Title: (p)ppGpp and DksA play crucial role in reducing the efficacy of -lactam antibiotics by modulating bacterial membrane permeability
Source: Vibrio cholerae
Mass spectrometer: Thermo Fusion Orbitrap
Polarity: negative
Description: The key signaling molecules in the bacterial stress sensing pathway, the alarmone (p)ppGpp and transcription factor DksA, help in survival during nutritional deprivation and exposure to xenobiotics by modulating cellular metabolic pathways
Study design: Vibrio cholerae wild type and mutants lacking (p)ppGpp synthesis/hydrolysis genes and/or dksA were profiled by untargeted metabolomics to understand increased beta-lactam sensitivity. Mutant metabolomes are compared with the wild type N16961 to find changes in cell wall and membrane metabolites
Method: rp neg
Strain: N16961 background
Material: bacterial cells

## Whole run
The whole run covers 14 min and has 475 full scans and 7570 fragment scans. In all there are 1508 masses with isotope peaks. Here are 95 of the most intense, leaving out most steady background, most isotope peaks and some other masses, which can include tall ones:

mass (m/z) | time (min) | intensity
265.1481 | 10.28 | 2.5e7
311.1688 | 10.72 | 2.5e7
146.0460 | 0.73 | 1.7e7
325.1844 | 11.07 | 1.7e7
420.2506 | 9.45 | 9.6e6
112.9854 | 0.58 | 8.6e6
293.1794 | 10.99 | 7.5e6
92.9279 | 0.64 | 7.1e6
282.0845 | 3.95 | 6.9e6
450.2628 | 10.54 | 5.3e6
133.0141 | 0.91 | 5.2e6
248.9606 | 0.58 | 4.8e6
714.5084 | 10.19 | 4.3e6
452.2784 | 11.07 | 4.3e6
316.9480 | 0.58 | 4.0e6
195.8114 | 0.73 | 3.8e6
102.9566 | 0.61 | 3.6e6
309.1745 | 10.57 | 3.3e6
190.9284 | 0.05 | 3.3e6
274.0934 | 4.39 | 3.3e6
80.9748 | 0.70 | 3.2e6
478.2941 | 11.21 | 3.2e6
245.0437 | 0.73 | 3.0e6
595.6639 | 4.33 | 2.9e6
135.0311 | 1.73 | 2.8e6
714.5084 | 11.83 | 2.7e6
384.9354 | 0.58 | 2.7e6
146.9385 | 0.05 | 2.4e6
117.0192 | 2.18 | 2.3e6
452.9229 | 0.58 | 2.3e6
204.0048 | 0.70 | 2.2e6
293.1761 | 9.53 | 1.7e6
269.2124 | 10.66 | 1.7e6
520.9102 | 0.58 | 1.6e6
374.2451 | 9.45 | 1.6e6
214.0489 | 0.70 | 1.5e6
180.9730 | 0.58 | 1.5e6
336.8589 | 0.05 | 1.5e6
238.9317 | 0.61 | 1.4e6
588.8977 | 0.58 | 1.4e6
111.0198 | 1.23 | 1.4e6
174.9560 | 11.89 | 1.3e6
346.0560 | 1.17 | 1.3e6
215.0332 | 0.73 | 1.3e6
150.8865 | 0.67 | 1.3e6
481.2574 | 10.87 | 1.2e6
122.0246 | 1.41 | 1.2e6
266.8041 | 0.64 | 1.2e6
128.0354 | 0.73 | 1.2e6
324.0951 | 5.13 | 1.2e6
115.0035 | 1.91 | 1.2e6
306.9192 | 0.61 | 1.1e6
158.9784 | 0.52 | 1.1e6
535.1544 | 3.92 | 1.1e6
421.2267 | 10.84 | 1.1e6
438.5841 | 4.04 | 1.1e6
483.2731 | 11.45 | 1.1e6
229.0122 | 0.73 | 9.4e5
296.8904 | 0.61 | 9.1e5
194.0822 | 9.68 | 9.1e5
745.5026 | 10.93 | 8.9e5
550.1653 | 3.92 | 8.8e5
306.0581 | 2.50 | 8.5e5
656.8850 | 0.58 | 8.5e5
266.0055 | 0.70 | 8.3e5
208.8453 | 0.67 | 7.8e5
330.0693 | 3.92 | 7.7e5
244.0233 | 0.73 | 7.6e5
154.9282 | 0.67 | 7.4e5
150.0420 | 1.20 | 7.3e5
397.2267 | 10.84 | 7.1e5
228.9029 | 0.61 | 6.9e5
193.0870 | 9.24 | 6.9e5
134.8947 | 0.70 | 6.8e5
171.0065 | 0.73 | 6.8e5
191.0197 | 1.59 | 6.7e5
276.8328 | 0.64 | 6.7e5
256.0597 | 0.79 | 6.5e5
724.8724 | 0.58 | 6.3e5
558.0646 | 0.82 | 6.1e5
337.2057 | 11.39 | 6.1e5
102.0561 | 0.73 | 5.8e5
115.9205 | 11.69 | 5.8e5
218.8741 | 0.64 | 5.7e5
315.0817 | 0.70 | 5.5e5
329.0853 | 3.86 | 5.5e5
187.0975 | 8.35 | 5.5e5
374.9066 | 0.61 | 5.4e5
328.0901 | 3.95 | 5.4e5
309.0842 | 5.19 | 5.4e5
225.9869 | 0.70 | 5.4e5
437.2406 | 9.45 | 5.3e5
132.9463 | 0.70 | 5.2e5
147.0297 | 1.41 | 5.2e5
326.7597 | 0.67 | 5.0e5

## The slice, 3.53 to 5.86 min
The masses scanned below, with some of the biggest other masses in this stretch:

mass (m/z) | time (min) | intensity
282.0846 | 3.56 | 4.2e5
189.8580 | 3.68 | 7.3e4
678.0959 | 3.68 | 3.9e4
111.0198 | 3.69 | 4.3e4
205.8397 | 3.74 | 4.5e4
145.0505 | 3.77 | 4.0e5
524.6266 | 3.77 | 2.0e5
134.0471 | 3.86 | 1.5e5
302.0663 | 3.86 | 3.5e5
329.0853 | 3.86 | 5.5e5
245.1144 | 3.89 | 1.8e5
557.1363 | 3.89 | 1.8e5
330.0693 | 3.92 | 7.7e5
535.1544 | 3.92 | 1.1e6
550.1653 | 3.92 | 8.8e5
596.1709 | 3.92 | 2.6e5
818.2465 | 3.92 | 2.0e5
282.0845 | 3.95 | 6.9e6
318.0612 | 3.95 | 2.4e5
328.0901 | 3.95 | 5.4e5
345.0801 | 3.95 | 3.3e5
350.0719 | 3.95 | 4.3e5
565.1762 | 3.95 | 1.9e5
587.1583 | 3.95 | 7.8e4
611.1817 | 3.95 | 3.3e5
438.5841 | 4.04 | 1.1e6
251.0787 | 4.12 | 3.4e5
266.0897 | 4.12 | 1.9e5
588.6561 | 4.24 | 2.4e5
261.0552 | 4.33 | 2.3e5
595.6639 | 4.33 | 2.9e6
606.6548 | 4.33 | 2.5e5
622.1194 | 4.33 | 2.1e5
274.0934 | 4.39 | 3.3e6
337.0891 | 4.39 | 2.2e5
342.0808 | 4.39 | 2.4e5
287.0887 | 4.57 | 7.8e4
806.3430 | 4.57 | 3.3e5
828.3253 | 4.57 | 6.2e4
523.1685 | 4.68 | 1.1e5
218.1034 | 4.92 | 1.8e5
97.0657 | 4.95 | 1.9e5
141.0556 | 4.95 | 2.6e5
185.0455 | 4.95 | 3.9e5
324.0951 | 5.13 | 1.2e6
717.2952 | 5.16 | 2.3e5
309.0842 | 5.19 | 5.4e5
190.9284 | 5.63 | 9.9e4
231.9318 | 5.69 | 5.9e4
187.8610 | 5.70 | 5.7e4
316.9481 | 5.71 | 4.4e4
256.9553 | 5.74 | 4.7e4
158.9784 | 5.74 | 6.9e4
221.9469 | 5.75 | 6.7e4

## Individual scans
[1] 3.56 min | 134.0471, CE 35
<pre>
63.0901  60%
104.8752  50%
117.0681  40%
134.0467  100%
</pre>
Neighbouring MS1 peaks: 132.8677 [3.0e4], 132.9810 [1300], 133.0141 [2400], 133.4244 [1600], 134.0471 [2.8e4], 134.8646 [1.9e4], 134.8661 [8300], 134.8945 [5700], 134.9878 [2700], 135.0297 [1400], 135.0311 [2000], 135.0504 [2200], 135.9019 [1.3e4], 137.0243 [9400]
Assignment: Best ion formula, uncertain: C5H4N5-. A better scan would help confirm this. Some main peaks are unassigned, so the spectrum may be mixed.

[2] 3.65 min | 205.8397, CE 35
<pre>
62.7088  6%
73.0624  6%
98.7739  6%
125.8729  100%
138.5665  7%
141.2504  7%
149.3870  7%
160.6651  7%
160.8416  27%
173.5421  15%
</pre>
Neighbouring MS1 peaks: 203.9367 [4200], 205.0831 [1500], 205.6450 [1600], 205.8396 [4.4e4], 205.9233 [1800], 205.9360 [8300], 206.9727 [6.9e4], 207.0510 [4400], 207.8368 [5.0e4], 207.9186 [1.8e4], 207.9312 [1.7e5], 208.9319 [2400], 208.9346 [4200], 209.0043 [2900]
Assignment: Reads as inorganic or metal-containing ion. A better scan would help confirm this. Estimated probability 0.78.

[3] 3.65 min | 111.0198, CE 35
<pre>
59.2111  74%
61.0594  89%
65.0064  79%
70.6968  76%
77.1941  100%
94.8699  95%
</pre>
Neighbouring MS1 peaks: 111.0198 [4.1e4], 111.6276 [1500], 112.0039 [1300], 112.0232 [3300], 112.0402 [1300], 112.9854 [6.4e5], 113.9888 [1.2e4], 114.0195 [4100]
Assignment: Best ion formula, uncertain: C4H3N2O2-. May be an in-source fragment. Some main peaks are unassigned, so the spectrum may be mixed.

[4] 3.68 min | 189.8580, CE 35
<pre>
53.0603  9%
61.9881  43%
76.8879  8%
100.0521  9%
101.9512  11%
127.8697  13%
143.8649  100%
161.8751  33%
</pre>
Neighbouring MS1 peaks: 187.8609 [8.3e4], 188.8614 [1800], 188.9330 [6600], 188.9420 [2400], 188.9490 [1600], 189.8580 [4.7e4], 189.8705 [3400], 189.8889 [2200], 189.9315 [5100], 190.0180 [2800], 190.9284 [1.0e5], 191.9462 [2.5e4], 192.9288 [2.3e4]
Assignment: Reads as inorganic or metal-containing ion. Estimated probability 0.80.

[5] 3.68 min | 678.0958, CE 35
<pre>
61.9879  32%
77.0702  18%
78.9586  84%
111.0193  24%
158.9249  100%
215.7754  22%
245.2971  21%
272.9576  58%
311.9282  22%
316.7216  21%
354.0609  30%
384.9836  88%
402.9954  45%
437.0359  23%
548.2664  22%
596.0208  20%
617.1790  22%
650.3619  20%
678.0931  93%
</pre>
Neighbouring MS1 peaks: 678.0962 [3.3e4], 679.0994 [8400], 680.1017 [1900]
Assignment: The ion is C20H30N3O19P2-. Estimated probability 1.00. Class: Pyrimidine nucleotides.
Peak assignments: m/z 78.9586 O3P-; m/z 111.0193 C4H3N2O2-; m/z 354.0609 C18H12NO7-; m/z 596.0208 C19H20NO17P2-; m/z 678.0931 precursor

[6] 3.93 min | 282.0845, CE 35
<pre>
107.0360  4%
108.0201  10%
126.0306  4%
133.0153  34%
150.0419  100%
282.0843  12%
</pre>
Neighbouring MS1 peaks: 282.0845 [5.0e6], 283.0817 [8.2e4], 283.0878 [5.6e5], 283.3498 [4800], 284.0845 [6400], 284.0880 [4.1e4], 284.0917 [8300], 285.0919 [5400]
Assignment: Level 2: Guanosine | C10H13N5O5 | [M-H]- | OC1C(O)C(CO)OC1n1cnc2c(=O)nc(N)[nH]c21.
Peak assignments: m/z 107.0360 C4H3N4- (C6H9NO5 lost); m/z 108.0201 C4H2N3O- (C6H10N2O4 lost); m/z 126.0306 C4H4N3O2- (C6H8N2O3 lost); m/z 150.0419 C5H4N5O- (*n1cnc2c(=O)nc(N)[nH]c21); m/z 282.0843 precursor

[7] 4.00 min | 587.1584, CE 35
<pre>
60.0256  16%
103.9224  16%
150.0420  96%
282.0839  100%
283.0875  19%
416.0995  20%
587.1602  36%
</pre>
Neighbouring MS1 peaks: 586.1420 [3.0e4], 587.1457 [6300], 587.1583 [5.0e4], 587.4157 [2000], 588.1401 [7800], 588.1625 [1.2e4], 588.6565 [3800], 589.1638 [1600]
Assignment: Appears at about the same time as scan 6, and together they fit one molecule, C10H13N5O5, as [M-H]- there and [2M+Na-2H]- here. The ion is then C20H24N10NaO10-.
Peak assignments: m/z 150.0420 C5H4N5O-; m/z 587.1602 precursor

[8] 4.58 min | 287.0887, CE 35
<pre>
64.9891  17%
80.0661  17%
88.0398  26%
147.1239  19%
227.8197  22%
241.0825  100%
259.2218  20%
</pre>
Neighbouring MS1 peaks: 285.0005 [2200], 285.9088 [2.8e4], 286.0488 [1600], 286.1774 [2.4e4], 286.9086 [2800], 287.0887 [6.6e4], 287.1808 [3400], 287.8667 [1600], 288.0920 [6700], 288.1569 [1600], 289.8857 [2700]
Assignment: The ion is C11H15N2O7-. Estimated probability 0.99.
Peak assignments: m/z 88.0398 C3H6NO2- (C8H9NO5 lost); m/z 241.0825 C10H13N2O5- (CH2O2 lost)

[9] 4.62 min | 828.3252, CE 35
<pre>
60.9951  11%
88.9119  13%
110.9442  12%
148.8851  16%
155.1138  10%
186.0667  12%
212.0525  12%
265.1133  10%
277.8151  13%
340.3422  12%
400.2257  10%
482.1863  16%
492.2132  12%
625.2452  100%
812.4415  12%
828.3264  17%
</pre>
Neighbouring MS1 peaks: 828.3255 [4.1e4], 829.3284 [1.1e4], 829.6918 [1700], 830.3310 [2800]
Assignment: Likely formula C32H53N7O17 ([M+Na-2H]-, ion C32H51N7NaO17-). This ion alone may not settle the call. Estimated probability 0.86.
Peak assignments: m/z 186.0667 C10H8N3O-; m/z 212.0525 C4H10N3O7-; m/z 265.1133 C6H18N4NaO6-; m/z 492.2132 C27H33NaO7-•; m/z 828.3264 precursor

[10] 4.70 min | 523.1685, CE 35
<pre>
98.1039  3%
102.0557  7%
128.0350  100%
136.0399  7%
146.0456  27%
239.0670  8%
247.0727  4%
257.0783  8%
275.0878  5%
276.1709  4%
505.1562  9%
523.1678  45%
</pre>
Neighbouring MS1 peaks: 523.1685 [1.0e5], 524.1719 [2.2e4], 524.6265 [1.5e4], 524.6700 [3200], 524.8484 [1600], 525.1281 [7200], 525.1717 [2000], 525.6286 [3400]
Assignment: Likely formula C22H28N4O11 ([M-H]-, ion C22H27N4O11-). Estimated probability 0.93.
Peak assignments: m/z 102.0557 C4H8NO2-; m/z 128.0350 C5H6NO3-; m/z 136.0399 C7H6NO2-; m/z 146.0456 C5H8NO4-; m/z 239.0670 C10H11N2O5-; m/z 247.0727 C12H11N2O4-; m/z 257.0783 C10H13N2O6-; m/z 275.0878 C10H15N2O7-; m/z 505.1562 C22H25N4O10- (H2O lost); m/z 523.1678 precursor
Ranked candidates for C22H28N4O11 [M-H]-: Nc1ccc(C(=O)NC(CCC(=O)NC(CCC(=O)NC(CCC(=O)O)C(=O)O)C(=O)O)C(=O)O)cc1 0.49; Nc1ccc(C(=O)NC(CCC(=O)O)C(=O)NC(CCC(=O)O)C(=O)NC(CCC(=O)O)C(=O)O)cc1 0.03; none of these 0.48

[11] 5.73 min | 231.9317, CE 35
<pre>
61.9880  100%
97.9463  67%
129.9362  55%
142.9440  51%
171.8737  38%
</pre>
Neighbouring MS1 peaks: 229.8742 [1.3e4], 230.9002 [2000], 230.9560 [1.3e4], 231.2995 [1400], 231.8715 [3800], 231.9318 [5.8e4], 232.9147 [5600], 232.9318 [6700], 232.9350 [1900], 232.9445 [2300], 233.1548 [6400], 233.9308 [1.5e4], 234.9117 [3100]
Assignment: Reads as inorganic or metal-containing ion. Estimated probability 0.65.

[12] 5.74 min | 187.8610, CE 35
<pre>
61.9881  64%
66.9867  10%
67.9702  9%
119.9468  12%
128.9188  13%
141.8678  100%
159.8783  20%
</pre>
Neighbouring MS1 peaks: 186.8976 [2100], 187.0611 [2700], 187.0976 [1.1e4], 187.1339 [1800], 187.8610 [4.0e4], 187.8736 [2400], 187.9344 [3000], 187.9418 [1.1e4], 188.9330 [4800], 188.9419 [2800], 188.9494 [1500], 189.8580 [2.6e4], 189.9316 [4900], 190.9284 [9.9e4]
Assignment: Reads as inorganic or metal-containing ion. Estimated probability 0.80.

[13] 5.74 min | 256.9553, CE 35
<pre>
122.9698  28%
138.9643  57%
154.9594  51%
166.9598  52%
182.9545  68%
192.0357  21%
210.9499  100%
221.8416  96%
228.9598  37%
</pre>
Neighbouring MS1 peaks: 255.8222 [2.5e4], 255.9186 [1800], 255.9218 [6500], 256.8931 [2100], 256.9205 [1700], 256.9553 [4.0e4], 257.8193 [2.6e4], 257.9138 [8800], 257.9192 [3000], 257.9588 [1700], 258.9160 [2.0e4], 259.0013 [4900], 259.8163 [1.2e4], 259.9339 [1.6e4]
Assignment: Reads as inorganic or metal-containing ion. Estimated probability 0.80.

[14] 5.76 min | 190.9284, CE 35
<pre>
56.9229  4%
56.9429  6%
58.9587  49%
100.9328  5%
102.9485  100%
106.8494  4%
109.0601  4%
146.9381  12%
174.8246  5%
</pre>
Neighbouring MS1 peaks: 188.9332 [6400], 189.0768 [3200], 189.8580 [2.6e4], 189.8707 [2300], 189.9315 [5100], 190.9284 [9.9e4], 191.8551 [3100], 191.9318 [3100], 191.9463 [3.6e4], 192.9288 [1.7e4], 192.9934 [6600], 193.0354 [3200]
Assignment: Reads as inorganic or metal-containing ion. Estimated probability 0.80.

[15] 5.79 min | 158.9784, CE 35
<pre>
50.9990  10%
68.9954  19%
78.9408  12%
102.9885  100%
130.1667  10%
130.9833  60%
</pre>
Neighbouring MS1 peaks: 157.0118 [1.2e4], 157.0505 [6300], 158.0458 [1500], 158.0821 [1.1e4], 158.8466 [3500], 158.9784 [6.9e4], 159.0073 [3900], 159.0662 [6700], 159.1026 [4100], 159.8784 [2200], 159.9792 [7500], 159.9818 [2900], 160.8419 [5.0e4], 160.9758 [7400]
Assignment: Probably not a sample metabolite as such: magnesium adduct ion, MgC3H3O6-. A better scan would help confirm this. Estimated probability 0.84.

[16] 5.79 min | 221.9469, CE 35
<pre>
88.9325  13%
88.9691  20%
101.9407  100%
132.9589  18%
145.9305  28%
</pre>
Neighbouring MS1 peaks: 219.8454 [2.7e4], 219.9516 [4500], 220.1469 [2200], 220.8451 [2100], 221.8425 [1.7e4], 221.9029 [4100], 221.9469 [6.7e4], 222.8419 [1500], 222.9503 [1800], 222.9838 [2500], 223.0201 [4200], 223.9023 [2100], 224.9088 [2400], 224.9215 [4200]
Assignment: Reads as inorganic or metal-containing ion. Estimated probability 0.80.

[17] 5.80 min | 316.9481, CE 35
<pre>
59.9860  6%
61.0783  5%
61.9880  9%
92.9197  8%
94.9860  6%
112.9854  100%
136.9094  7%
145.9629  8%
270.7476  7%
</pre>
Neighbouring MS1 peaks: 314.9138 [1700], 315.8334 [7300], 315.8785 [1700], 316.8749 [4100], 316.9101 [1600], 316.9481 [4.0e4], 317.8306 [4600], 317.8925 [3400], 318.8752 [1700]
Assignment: Reads as inorganic or metal-containing ion. Estimated probability 0.80.

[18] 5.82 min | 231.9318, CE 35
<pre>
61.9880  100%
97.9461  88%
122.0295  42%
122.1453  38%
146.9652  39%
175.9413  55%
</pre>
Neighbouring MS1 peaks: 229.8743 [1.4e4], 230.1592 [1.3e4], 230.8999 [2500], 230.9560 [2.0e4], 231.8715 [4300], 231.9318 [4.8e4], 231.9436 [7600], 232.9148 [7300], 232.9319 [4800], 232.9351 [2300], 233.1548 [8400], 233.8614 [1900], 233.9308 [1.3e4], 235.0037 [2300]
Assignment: Reads as inorganic or metal-containing ion. Estimated probability 0.80.

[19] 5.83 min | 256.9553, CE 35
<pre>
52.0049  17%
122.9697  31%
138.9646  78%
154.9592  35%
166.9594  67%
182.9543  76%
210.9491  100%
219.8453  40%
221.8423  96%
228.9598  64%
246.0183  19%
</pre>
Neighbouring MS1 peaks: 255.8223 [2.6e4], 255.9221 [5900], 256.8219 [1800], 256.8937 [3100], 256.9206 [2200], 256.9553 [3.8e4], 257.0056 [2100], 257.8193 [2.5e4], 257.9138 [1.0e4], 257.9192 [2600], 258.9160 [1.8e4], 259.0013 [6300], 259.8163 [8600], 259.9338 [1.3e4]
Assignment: Reads as inorganic or metal-containing ion. Estimated probability 0.80.

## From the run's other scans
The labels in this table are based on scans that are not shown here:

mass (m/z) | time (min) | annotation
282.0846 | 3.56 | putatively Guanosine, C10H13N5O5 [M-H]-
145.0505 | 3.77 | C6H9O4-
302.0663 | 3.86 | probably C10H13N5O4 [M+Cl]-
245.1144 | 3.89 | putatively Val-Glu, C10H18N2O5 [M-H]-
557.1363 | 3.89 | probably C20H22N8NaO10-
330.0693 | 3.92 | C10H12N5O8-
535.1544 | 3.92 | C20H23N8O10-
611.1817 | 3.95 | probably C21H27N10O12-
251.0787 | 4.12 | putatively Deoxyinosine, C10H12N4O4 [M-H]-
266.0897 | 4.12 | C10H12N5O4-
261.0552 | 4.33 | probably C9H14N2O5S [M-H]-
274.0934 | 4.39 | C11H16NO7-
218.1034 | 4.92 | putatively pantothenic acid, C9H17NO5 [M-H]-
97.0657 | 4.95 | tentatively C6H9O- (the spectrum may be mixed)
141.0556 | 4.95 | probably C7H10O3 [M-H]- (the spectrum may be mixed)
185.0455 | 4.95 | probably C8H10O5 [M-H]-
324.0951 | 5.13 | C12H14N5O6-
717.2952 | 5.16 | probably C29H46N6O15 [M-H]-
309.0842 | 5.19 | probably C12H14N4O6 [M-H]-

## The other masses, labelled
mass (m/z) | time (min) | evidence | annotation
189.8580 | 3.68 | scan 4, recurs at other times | probably an inorganic or metal-containing ion (perhaps background, or a peak's tail)
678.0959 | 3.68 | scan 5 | C20H30N3O19P2-
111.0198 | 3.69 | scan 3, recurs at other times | tentatively C4H3N2O2- (the spectrum may be mixed) (perhaps background, or a peak's tail)
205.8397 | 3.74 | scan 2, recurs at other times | probably an inorganic or metal-containing ion (perhaps background, or a peak's tail)
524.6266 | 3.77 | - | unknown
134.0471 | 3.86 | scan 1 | tentatively C5H4N5- (the spectrum may be mixed)
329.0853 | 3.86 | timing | probably [M+NO3]- of the molecule that gives 302.0663 (C10H13N5O4)
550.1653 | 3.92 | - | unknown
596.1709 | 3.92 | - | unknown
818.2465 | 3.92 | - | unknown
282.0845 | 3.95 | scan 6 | putatively Guanosine, C10H13N5O5 [M-H]-
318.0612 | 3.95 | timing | probably [M+Cl]- of the molecule that gives 282.0845 (putatively Guanosine)
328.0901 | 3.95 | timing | probably [M+HCOO]- of the molecule that gives 282.0845 (putatively Guanosine)
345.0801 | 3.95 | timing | probably [M+NO3]- of the molecule that gives 282.0845 (putatively Guanosine)
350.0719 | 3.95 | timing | probably [M-H+HCOONa]- of the molecule that gives 282.0845 (putatively Guanosine)
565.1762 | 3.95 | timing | probably [2M-H]- of the molecule that gives 282.0845 (putatively Guanosine)
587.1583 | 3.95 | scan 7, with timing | probably [2M+Na-2H]- of the molecule that gives 282.0845 (putatively Guanosine)
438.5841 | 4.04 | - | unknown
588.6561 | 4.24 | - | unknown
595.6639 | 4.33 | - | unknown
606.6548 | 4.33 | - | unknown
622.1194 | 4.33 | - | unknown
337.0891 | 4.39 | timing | probably [M+NO3]- of the molecule that gives 274.0934 (C11H17NO7)
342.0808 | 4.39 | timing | probably [M-H+HCOONa]- of the molecule that gives 274.0934 (C11H17NO7)
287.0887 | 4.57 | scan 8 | C11H15N2O7-
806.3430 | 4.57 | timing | probably [M-H]- of the molecule that gives 828.3253 (C32H53N7O17)
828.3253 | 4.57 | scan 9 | probably C32H53N7O17 [M+Na-2H]-
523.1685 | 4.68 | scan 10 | probably C22H28N4O11 [M-H]-
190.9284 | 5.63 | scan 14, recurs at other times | probably an inorganic or metal-containing ion (perhaps background, or a peak's tail)
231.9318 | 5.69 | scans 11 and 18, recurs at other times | probably an inorganic or metal-containing ion (perhaps background, or a peak's tail)
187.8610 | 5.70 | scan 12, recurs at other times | probably an inorganic or metal-containing ion (perhaps background, or a peak's tail)
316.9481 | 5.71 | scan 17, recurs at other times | probably an inorganic or metal-containing ion (perhaps background, or a peak's tail)
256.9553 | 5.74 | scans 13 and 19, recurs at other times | probably an inorganic or metal-containing ion (perhaps background, or a peak's tail)
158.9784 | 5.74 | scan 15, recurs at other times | probably a magnesium adduct ion (perhaps background, or a peak's tail)
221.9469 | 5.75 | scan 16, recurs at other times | probably an inorganic or metal-containing ion (perhaps background, or a peak's tail)

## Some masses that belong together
- At 3.86 min, 2 masses probably come from one molecule, C10H13N5O4: 302.0663 [M+Cl]- and 329.0853 [M+NO3]-.
- At 3.95 min, 7 masses probably come from one molecule, putatively Guanosine (C10H13N5O5): 282.0845 [M-H]-, 328.0901 [M+HCOO]-, 318.0612 [M+Cl]-, 345.0801 [M+NO3]-, 350.0719 [M-H+HCOONa]-, 565.1762 [2M-H]- and 587.1583 [2M+Na-2H]-.
- At 4.39 min, 3 masses probably come from one molecule, C11H17NO7: 274.0934 [M-H]-, 337.0891 [M+NO3]- and 342.0808 [M-H+HCOONa]-.
- At 4.57 min, 2 masses probably come from one molecule, C32H53N7O17: 828.3253 [M+Na-2H]- and 806.3430 [M-H]-.